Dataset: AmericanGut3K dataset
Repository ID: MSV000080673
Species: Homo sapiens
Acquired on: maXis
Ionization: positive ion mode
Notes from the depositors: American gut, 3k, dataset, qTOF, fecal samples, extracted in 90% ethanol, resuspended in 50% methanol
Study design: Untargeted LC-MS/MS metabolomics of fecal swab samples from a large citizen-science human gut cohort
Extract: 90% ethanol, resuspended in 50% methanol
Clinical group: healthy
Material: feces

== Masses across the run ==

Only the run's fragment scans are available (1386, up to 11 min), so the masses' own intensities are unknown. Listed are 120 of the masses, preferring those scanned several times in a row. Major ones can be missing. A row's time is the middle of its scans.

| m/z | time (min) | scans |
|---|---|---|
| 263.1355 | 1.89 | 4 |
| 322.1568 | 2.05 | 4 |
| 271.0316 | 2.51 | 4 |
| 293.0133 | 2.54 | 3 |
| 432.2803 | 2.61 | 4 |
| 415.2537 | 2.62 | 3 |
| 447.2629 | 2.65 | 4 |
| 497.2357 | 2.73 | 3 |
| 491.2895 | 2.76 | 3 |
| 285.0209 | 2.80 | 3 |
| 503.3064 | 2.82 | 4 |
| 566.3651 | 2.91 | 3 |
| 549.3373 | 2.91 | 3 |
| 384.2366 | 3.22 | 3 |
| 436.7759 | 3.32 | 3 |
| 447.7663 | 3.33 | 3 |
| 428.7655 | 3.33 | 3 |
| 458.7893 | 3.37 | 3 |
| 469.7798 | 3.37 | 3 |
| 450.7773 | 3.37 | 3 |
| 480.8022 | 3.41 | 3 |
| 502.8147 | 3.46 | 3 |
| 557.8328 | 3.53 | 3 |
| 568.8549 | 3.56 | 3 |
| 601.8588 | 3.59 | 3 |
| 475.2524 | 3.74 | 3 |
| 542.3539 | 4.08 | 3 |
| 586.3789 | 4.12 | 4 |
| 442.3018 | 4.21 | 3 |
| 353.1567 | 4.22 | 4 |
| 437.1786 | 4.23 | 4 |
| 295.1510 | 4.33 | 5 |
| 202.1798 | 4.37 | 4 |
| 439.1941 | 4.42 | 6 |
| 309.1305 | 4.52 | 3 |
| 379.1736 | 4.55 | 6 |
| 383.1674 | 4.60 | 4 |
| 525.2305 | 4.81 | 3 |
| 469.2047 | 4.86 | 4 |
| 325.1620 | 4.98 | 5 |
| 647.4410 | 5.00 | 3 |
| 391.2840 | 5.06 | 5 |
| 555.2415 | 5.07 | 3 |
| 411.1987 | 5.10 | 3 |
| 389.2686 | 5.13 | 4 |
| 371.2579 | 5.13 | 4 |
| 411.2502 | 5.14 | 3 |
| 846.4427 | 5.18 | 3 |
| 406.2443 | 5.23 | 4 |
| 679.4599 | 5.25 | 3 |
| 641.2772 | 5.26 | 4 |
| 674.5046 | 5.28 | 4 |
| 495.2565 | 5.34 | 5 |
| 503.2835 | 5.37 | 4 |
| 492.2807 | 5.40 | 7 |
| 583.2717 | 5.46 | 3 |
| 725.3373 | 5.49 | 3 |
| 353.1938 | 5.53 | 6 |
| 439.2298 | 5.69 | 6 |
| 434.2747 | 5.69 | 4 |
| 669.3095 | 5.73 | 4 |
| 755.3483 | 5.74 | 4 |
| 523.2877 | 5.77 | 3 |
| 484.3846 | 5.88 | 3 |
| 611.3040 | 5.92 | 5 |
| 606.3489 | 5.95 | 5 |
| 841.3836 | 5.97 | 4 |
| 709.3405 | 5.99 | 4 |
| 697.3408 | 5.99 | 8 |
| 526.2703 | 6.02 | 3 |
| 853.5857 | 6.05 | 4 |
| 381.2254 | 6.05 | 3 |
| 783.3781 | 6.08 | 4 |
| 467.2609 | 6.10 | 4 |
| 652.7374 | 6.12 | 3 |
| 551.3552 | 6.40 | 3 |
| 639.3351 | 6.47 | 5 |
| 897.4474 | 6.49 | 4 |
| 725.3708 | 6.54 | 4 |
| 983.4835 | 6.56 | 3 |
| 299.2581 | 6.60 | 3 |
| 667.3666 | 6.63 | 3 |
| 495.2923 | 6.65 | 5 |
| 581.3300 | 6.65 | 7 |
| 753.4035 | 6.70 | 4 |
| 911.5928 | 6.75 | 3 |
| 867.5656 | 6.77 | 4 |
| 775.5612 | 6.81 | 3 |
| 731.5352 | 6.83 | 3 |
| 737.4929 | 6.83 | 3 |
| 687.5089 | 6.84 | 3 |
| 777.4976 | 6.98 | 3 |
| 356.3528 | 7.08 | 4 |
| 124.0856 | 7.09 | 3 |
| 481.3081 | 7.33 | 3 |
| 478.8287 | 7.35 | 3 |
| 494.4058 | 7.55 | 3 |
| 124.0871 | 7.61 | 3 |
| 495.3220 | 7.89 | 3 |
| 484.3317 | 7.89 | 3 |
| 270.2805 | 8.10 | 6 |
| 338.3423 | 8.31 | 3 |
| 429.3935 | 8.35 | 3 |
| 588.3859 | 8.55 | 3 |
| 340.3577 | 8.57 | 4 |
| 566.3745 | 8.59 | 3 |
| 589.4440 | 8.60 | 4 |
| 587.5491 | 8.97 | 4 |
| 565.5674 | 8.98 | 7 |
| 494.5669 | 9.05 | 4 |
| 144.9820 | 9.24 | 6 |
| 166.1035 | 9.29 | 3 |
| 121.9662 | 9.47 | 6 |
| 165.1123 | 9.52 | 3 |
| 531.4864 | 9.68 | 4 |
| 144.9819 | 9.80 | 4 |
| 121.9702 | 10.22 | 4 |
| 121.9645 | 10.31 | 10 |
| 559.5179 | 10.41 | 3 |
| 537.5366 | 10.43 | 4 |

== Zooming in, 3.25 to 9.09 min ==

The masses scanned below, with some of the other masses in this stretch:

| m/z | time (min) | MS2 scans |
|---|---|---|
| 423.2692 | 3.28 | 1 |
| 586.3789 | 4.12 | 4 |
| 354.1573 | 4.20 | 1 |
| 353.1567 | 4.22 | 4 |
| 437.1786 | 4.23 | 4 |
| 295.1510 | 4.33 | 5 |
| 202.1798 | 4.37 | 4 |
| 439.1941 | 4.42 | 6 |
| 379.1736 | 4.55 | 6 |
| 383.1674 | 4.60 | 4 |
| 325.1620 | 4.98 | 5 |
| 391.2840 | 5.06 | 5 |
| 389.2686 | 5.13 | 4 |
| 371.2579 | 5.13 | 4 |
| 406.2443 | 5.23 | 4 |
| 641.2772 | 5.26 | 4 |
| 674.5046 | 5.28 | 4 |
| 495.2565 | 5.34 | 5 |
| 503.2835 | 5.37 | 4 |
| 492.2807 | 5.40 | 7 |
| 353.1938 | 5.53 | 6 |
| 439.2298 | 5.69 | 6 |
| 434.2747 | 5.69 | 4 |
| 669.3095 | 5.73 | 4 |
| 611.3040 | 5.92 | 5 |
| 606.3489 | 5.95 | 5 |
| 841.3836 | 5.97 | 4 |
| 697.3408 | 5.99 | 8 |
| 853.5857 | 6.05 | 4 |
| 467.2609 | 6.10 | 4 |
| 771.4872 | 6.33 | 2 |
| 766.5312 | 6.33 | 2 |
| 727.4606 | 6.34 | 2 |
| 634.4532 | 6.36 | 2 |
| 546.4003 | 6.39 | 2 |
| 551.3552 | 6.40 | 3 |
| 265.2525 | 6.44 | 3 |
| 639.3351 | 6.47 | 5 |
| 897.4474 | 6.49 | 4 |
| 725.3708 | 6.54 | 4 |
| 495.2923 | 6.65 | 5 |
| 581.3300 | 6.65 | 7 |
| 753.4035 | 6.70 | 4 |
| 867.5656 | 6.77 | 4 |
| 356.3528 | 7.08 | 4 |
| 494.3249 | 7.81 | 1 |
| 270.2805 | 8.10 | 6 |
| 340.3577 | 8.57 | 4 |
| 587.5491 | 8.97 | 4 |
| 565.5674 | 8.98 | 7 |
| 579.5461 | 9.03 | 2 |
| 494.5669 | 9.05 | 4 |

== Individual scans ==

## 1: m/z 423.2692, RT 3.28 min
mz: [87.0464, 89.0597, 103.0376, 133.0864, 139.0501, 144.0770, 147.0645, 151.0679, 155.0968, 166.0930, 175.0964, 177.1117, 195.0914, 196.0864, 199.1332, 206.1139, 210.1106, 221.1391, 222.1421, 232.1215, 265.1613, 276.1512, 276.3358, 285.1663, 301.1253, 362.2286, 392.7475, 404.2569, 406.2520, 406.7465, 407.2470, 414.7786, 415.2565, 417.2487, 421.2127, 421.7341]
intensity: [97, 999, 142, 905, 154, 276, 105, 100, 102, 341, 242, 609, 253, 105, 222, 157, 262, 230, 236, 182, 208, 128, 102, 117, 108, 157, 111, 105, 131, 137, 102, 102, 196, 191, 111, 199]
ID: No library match. No formula scored well. By mass alone: 133.0864 C6H13O3+, 89.0597 C4H9O2+. Often a marker: 133.0864 (polyethylene glycol unit), 89.0597 (polyethylene glycol unit); isomers are possible.

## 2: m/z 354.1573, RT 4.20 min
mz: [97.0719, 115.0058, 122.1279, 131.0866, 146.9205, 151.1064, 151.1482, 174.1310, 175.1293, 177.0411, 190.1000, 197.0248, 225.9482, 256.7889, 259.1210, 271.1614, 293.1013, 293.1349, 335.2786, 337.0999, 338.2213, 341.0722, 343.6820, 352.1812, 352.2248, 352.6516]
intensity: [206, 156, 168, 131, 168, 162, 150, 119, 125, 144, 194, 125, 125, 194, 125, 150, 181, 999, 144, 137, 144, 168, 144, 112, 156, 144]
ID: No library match. No formula scored well. By mass alone: 151.1482 C11H19+, 151.1064 C5H15N2O3+.

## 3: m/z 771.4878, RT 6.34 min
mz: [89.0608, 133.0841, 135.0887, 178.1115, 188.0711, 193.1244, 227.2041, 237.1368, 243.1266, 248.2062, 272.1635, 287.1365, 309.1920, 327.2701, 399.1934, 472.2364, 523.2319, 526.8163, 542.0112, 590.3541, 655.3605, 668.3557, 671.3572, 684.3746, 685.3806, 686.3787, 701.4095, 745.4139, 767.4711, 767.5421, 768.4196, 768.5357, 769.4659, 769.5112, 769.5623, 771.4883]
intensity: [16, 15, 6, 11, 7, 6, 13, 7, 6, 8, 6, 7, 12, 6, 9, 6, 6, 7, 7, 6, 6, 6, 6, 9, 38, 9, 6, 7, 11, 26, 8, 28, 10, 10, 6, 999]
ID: Best ion formula, uncertain: C39H72NaO13+. A better scan would help confirm this.

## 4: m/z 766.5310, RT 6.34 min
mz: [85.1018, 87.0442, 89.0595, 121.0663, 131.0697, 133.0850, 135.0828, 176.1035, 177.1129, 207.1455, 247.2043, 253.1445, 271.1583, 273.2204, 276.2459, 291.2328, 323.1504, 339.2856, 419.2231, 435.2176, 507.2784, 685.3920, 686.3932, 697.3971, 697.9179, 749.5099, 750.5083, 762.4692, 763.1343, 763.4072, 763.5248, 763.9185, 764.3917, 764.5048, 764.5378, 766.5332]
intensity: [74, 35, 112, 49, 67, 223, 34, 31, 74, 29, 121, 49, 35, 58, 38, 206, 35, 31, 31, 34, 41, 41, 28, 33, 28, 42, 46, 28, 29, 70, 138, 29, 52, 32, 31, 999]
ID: Tentatively CCCCCCCCCc1ccc(OCCOCCOCCOCCOCCOCCOCCOCCOCCOCCOCCOCCO)cc1 (C39H72O13, [M+NH4]+). Confidence 0.68.
Annotated peaks: m/z 85.1018 C6H13+ | m/z 87.0442 C4H7O2+ | m/z 89.0595 C4H9O2+ | m/z 131.0697 C6H11O3+ | m/z 133.0850 C6H13O3+ | m/z 177.1129 C8H17O4+ | m/z 247.2043 C17H27O+ | m/z 253.1445 C14H21O4+ | m/z 273.2204 C19H29O+ | m/z 276.2459 C19H32O+• | m/z 291.2328 C19H31O2+ | m/z 323.1504 C20H21NO3+• | m/z 507.2784 C24H43O11+ | m/z 766.5332 C39H76NO13+ precursor
Structure candidates for C39H72O13 [M+NH4]+, most likely first: 68% CCCCCCCCCc1ccc(OCCOCCOCCOCCOCCOCCOCCOCCOCCOCCOCCOCCO)cc1 | 32% other

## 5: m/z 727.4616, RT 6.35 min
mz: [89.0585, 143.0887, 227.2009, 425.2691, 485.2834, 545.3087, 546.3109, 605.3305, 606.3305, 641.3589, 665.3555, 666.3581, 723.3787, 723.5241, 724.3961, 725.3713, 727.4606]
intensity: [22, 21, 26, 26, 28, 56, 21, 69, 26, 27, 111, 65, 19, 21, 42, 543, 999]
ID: The ion is C37H68NaO12+. This ion alone may not settle the call.

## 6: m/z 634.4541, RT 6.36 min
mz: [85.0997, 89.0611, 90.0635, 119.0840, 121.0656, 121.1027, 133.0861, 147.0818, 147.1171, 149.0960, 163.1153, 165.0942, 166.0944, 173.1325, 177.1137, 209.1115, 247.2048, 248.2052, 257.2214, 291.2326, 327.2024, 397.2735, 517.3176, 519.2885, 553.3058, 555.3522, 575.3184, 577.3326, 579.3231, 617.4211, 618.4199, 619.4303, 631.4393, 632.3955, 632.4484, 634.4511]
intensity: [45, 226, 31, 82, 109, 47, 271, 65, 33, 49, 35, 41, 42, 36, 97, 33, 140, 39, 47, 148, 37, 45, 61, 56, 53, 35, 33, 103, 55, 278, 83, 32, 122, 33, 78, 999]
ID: The ion is C33H64NO10+.

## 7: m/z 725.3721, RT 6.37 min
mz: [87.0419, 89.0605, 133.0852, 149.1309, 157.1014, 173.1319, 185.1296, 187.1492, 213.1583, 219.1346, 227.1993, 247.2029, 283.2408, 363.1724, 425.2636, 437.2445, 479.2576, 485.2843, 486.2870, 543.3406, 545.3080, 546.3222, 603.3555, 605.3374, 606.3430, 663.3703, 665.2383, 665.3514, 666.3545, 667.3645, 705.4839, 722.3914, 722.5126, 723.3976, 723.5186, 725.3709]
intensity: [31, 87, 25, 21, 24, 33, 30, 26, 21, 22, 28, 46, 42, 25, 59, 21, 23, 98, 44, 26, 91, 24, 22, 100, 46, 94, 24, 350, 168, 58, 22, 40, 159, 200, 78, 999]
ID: Best ion formula, uncertain: C35H58NaO14+. A better scan would help confirm this. Confidence 0.77.
Annotated peaks: m/z 89.0605 C4H9O2+ | m/z 133.0852 C6H13O3+ | m/z 157.1014 C12H13+ | m/z 173.1319 C13H17+ | m/z 219.1346 C12H20NaO2+ | m/z 227.1993 C14H27O2+ | m/z 247.2029 C15H28NaO+ | m/z 425.2636 C25H38NaO4+ | m/z 479.2576 C24H40NaO8+ | m/z 485.2843 C27H42NaO6+ | m/z 545.3080 C29H46NaO8+ | m/z 603.3555 C27H55O14+ | m/z 663.3703 C34H56NaO11+ loss of CH2O3 | m/z 725.3709 C35H58NaO14+ precursor

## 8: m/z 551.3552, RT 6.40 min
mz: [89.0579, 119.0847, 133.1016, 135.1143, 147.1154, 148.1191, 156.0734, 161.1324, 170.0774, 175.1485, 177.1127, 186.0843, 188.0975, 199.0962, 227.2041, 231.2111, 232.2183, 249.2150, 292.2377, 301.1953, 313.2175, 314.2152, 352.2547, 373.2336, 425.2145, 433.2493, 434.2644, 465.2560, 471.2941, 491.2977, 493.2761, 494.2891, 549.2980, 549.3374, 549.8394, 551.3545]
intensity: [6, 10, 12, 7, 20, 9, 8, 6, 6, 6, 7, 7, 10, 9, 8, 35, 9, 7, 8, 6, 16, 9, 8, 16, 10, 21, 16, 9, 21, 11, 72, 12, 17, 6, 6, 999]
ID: Best ion formula, uncertain: C29H52NaO8+. This ion alone may not settle the call. Confidence 0.87.
Annotated peaks: m/z 119.0847 C9H11+ | m/z 133.1016 C10H13+ | m/z 161.1324 C12H17+ | m/z 175.1485 C13H19+ | m/z 199.0962 C10H15O4+ | m/z 231.2111 C17H27+ | m/z 232.2183 C17H28+• | m/z 301.1953 C23H25+ | m/z 373.2336 C21H34NaO4+ | m/z 425.2145 C20H34NaO8+ | m/z 434.2644 C23H39NaO6+• | m/z 491.2977 C26H44NaO7+ loss of C3H8O | m/z 493.2761 C25H42NaO8+ loss of C4H10 | m/z 551.3545 C29H52NaO8+ precursor

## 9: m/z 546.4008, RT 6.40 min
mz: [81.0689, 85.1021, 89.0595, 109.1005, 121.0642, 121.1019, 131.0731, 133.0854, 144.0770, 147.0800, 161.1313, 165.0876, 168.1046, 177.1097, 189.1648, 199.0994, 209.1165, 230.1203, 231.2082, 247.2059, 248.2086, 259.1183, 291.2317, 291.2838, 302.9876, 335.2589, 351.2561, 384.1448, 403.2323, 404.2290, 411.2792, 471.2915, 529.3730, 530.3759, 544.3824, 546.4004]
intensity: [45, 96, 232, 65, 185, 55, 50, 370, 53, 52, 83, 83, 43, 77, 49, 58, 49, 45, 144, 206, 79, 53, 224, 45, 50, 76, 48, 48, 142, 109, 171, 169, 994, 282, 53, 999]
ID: C29H56NO8+; most likely C29H52O8 as [M+NH4]+. No structure assigned. Confidence 0.86.
Annotated peaks: m/z 81.0689 C6H9+ | m/z 109.1005 C8H13+ | m/z 121.0642 C8H9O+ | m/z 121.1019 C9H13+ | m/z 147.0800 C10H11O+ | m/z 161.1313 C12H17+ | m/z 209.1165 C12H17O3+ | m/z 247.2059 C17H27O+ | m/z 259.1183 C12H19O6+ | m/z 291.2317 C19H31O2+ | m/z 403.2323 C20H35O8+ | m/z 404.2290 C19H34NO8+ | m/z 529.3730 C29H53O8+ loss of NH3 | m/z 546.4004 C29H56NO8+ precursor
Structure candidates for C29H52O8 [M+NH4]+, most likely first: 21% CCCCCCC(C)(C)c1ccc(OCCOCCOCCOCCOCCOCCOCCO)cc1 | 12% CCCCCCCCCc1ccc(OCCOCCOCCOCCOCCOCCOCCO)cc1 | 67% other

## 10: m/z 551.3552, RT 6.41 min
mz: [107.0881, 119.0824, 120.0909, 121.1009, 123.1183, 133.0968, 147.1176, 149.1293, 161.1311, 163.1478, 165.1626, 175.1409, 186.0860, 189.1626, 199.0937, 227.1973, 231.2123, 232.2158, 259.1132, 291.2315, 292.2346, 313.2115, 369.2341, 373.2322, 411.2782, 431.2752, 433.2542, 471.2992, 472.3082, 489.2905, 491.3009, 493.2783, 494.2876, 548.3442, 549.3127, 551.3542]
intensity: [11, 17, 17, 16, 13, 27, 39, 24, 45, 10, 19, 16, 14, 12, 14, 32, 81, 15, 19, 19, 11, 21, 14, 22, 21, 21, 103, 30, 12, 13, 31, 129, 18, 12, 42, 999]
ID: Comes out with scan 9, and the two masses fit one molecule, C29H52O8, as [M+NH4]+ there and [M+Na]+ here. From this scan alone: Best ion formula, uncertain: C31H51O8+. A better scan would help confirm this.

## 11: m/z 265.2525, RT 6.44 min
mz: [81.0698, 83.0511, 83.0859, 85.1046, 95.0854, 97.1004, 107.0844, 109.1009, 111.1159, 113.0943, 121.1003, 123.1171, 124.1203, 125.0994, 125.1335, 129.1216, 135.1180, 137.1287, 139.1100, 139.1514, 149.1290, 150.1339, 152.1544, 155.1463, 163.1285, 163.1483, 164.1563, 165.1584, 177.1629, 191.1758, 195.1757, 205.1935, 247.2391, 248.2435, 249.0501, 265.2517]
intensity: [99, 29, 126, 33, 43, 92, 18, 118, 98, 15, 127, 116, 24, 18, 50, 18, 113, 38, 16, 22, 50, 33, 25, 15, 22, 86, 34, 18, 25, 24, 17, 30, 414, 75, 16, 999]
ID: The ion is C18H33O+. Confidence 1.00.
Annotated peaks: m/z 81.0698 C6H9+ | m/z 83.0859 C6H11+ | m/z 95.0854 C7H11+ | m/z 97.1004 C7H13+ | m/z 107.0844 C8H11+ | m/z 109.1009 C8H13+ | m/z 111.1159 C8H15+ | m/z 121.1003 C9H13+ | m/z 123.1171 C9H15+ | m/z 163.1483 C12H19+ | m/z 177.1629 C13H21+ loss of C5H12O | m/z 205.1935 C15H25+ loss of C3H8O | m/z 265.2517 C18H33O+ precursor

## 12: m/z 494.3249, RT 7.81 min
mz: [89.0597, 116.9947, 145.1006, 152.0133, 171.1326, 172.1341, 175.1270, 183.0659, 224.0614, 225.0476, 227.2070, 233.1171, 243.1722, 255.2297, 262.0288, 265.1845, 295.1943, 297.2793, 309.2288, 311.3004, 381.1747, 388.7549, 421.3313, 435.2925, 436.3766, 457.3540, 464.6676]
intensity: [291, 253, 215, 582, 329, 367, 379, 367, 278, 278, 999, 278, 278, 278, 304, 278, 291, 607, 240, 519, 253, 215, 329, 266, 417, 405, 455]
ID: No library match. No formula scored well. By mass alone: 145.1006 C11H13+, 89.0597 C4H9O2+. Often a marker: 89.0597 (polyethylene glycol unit); isomers are possible.

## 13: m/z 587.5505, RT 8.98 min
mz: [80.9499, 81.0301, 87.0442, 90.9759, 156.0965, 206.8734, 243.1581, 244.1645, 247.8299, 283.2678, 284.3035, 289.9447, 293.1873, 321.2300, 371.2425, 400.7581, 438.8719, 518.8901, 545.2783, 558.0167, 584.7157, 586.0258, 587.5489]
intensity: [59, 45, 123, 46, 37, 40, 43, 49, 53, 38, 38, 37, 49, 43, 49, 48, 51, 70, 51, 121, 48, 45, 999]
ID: Best ion formula, uncertain: C36H72N2NaO2+. This ion alone may not settle the call.

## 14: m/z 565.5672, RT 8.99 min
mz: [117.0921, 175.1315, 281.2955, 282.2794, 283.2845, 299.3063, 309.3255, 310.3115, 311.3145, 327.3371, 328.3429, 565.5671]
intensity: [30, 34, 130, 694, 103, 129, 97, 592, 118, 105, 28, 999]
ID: Likely N-[2-(hexadecanoylamino)ethyl]octadecanamide, CCCCCCCCCCCCCCCCCC(=O)NCCNC(=O)CCCCCCCCCCCCCCC or a close isomer (C36H72N2O2, [M+H]+). Confidence 0.73.
Annotated peaks: m/z 281.2955 C18H37N2+ | m/z 282.2794 C18H36NO+ | m/z 299.3063 C18H39N2O+ | m/z 309.3255 C20H41N2+ | m/z 310.3115 C20H40NO+ | m/z 327.3371 C20H43N2O+ | m/z 565.5671 C36H73N2O2+ precursor

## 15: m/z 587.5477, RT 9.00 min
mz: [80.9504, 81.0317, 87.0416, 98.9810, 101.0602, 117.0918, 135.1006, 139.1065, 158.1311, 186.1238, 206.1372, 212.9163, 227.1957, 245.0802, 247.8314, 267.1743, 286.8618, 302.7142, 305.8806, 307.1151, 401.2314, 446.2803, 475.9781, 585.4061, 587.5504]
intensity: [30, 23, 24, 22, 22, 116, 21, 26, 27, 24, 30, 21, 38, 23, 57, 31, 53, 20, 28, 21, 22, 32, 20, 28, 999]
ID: Elutes with scan 14, and together they fit one molecule, C36H72N2O2, as [M+H]+ there and [M+Na]+ here. The ion is then C36H72N2NaO2+.

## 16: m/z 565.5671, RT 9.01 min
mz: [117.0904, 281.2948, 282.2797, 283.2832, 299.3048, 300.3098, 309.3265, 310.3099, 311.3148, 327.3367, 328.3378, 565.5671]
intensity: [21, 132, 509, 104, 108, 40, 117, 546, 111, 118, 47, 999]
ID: Likely N-[2-(hexadecanoylamino)ethyl]octadecanamide, CCCCCCCCCCCCCCCCCC(=O)NCCNC(=O)CCCCCCCCCCCCCCC or a close isomer (C36H72N2O2, [M+H]+). Confidence 0.73.
Annotated peaks: m/z 281.2948 C18H37N2+ | m/z 282.2797 C18H36NO+ | m/z 299.3048 C18H39N2O+ | m/z 309.3265 C20H41N2+ | m/z 310.3099 C20H40NO+ | m/z 327.3367 C20H43N2O+ | m/z 565.5671 C36H73N2O2+ precursor

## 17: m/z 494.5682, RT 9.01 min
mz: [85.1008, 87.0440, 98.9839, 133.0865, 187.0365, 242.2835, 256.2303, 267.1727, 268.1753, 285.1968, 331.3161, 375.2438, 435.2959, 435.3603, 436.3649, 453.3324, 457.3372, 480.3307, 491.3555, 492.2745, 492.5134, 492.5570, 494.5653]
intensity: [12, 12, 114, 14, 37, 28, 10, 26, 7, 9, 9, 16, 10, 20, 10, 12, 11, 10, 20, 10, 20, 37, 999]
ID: Best ion formula, uncertain: C34H72N+. A better scan would help confirm this.

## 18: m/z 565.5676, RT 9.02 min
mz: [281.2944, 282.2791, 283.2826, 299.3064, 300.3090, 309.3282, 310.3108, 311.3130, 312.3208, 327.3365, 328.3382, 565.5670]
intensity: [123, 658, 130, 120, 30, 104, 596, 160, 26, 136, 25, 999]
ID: Likely N-[2-(hexadecanoylamino)ethyl]octadecanamide, CCCCCCCCCCCCCCCCCC(=O)NCCNC(=O)CCCCCCCCCCCCCCC or a close isomer (C36H72N2O2, [M+H]+). Confidence 0.73.
Annotated peaks: m/z 281.2944 C18H37N2+ | m/z 282.2791 C18H36NO+ | m/z 299.3064 C18H39N2O+ | m/z 310.3108 C20H40NO+ | m/z 327.3365 C20H43N2O+ | m/z 565.5670 C36H73N2O2+ precursor

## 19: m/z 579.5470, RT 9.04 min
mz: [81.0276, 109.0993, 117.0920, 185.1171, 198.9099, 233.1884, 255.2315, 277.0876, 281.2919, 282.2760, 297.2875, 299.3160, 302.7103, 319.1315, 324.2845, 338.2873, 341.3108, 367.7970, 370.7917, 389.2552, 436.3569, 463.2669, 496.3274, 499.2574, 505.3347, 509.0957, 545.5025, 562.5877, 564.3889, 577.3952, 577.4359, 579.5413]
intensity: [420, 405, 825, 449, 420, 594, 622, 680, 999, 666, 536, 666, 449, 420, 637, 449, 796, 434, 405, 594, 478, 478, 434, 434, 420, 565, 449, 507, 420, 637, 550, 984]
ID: Best ion formula, uncertain: C36H71N2O3+. A better scan would help confirm this. Some main peaks are unassigned, so the spectrum may be mixed.

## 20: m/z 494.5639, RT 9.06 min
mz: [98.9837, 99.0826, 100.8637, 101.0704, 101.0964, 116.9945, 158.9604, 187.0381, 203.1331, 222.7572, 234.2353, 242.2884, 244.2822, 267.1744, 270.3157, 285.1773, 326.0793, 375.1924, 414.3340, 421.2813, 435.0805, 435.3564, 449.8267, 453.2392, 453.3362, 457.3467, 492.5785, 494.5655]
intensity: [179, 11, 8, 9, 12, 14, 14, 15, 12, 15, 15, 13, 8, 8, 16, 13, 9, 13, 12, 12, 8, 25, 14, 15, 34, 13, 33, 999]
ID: Best ion formula, uncertain: C34H72N+. A better scan would help confirm this.

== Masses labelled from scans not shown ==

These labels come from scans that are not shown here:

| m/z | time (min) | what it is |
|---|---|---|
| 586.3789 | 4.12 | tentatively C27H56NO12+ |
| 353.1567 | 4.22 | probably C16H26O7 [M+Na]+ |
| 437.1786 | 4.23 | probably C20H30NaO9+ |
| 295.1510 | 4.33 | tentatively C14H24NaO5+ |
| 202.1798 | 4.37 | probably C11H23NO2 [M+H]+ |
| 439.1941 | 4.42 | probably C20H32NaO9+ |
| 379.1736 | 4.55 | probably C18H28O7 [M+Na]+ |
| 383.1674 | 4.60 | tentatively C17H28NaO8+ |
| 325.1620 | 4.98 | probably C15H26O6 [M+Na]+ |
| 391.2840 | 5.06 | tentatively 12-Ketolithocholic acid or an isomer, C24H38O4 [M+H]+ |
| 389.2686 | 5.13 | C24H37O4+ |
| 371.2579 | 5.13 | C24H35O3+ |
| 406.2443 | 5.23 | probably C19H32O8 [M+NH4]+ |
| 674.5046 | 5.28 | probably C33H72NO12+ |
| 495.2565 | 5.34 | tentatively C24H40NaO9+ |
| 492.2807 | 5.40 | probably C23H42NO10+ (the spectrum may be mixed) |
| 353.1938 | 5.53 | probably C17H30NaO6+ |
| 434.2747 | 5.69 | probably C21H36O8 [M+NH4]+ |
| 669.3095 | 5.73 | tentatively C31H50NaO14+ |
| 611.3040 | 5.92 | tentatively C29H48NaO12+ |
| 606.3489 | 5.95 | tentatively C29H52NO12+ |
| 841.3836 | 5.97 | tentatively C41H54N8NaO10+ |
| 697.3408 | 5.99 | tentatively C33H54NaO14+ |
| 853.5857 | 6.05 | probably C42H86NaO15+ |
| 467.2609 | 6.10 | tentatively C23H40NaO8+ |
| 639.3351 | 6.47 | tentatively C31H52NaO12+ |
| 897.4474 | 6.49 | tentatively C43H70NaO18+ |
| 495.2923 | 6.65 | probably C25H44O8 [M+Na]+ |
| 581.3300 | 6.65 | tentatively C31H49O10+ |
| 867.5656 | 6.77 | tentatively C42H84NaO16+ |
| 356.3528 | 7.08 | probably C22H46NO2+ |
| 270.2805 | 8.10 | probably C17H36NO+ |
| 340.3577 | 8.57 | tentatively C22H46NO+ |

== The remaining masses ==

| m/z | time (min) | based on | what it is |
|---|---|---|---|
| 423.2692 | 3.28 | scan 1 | unknown |
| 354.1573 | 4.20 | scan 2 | unknown |
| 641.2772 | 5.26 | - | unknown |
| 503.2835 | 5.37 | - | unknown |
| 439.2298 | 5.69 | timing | probably [M+Na]+ of the molecule that gives 434.2747 (C21H36O8) |
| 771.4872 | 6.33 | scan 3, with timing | probably [M+Na]+ of the molecule that gives 766.5312 (C39H72O13), usually a lab contaminant |
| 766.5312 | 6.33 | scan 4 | tentatively CCCCCCCCCc1ccc(OCCOCCOCCOCCOCCOCCOCCOCCOCCOCCOCCOCCO)cc1, C39H72O13 [M+NH4]+, usually a lab contaminant |
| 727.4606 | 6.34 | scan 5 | probably C37H68NaO12+, in a PEG-type series, so probably a contaminant |
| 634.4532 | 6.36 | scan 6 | probably C33H64NO10+, in a PEG-type series, so probably a contaminant |
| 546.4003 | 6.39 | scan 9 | probably C29H52O8 [M+NH4]+, in a PEG-type series, so probably a contaminant |
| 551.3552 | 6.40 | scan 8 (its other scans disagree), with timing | probably [M+Na]+ of the molecule that gives 546.4003 (C29H52O8), in a PEG-type series, so probably a contaminant |
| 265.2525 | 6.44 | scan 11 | C18H33O+ |
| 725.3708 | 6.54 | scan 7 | tentatively C35H58NaO14+ |
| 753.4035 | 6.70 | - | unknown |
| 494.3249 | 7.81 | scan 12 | unknown |
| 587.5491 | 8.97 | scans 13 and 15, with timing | probably [M+Na]+ of the molecule that gives 565.5674 (likely N-[2-(hexadecanoylamino)ethyl]octadecanamide or an isomer), usually a lab contaminant |
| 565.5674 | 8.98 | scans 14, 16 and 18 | likely N-[2-(hexadecanoylamino)ethyl]octadecanamide or an isomer, C36H72N2O2 [M+H]+, usually a lab contaminant |
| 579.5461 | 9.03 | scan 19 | tentatively C36H71N2O3+ (the spectrum may be mixed) |
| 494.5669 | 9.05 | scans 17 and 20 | tentatively C34H72N+ |

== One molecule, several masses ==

- At 5.69 min, 2 masses probably come from one molecule, C21H36O8: 434.2747 [M+NH4]+ and 439.2298 [M+Na]+.
- At 6.33 min, 2 masses probably come from one molecule, tentatively CCCCCCCCCc1ccc(OCCOCCOCCOCCOCCOCCOCCOCCOCCOCCOCCOCCO)cc1 (C39H72O13), usually a lab contaminant: 766.5312 [M+NH4]+ and 771.4872 [M+Na]+.
- At 6.39 min, 2 masses probably come from one molecule, C29H52O8, in a PEG-type series, so probably a contaminant: 546.4003 [M+NH4]+ and 551.3552 [M+Na]+.
- At 8.98 min, 2 masses probably come from one molecule, likely N-[2-(hexadecanoylamino)ethyl]octadecanamide or an isomer (C36H72N2O2), usually a lab contaminant: 565.5674 [M+H]+ and 587.5491 [M+Na]+.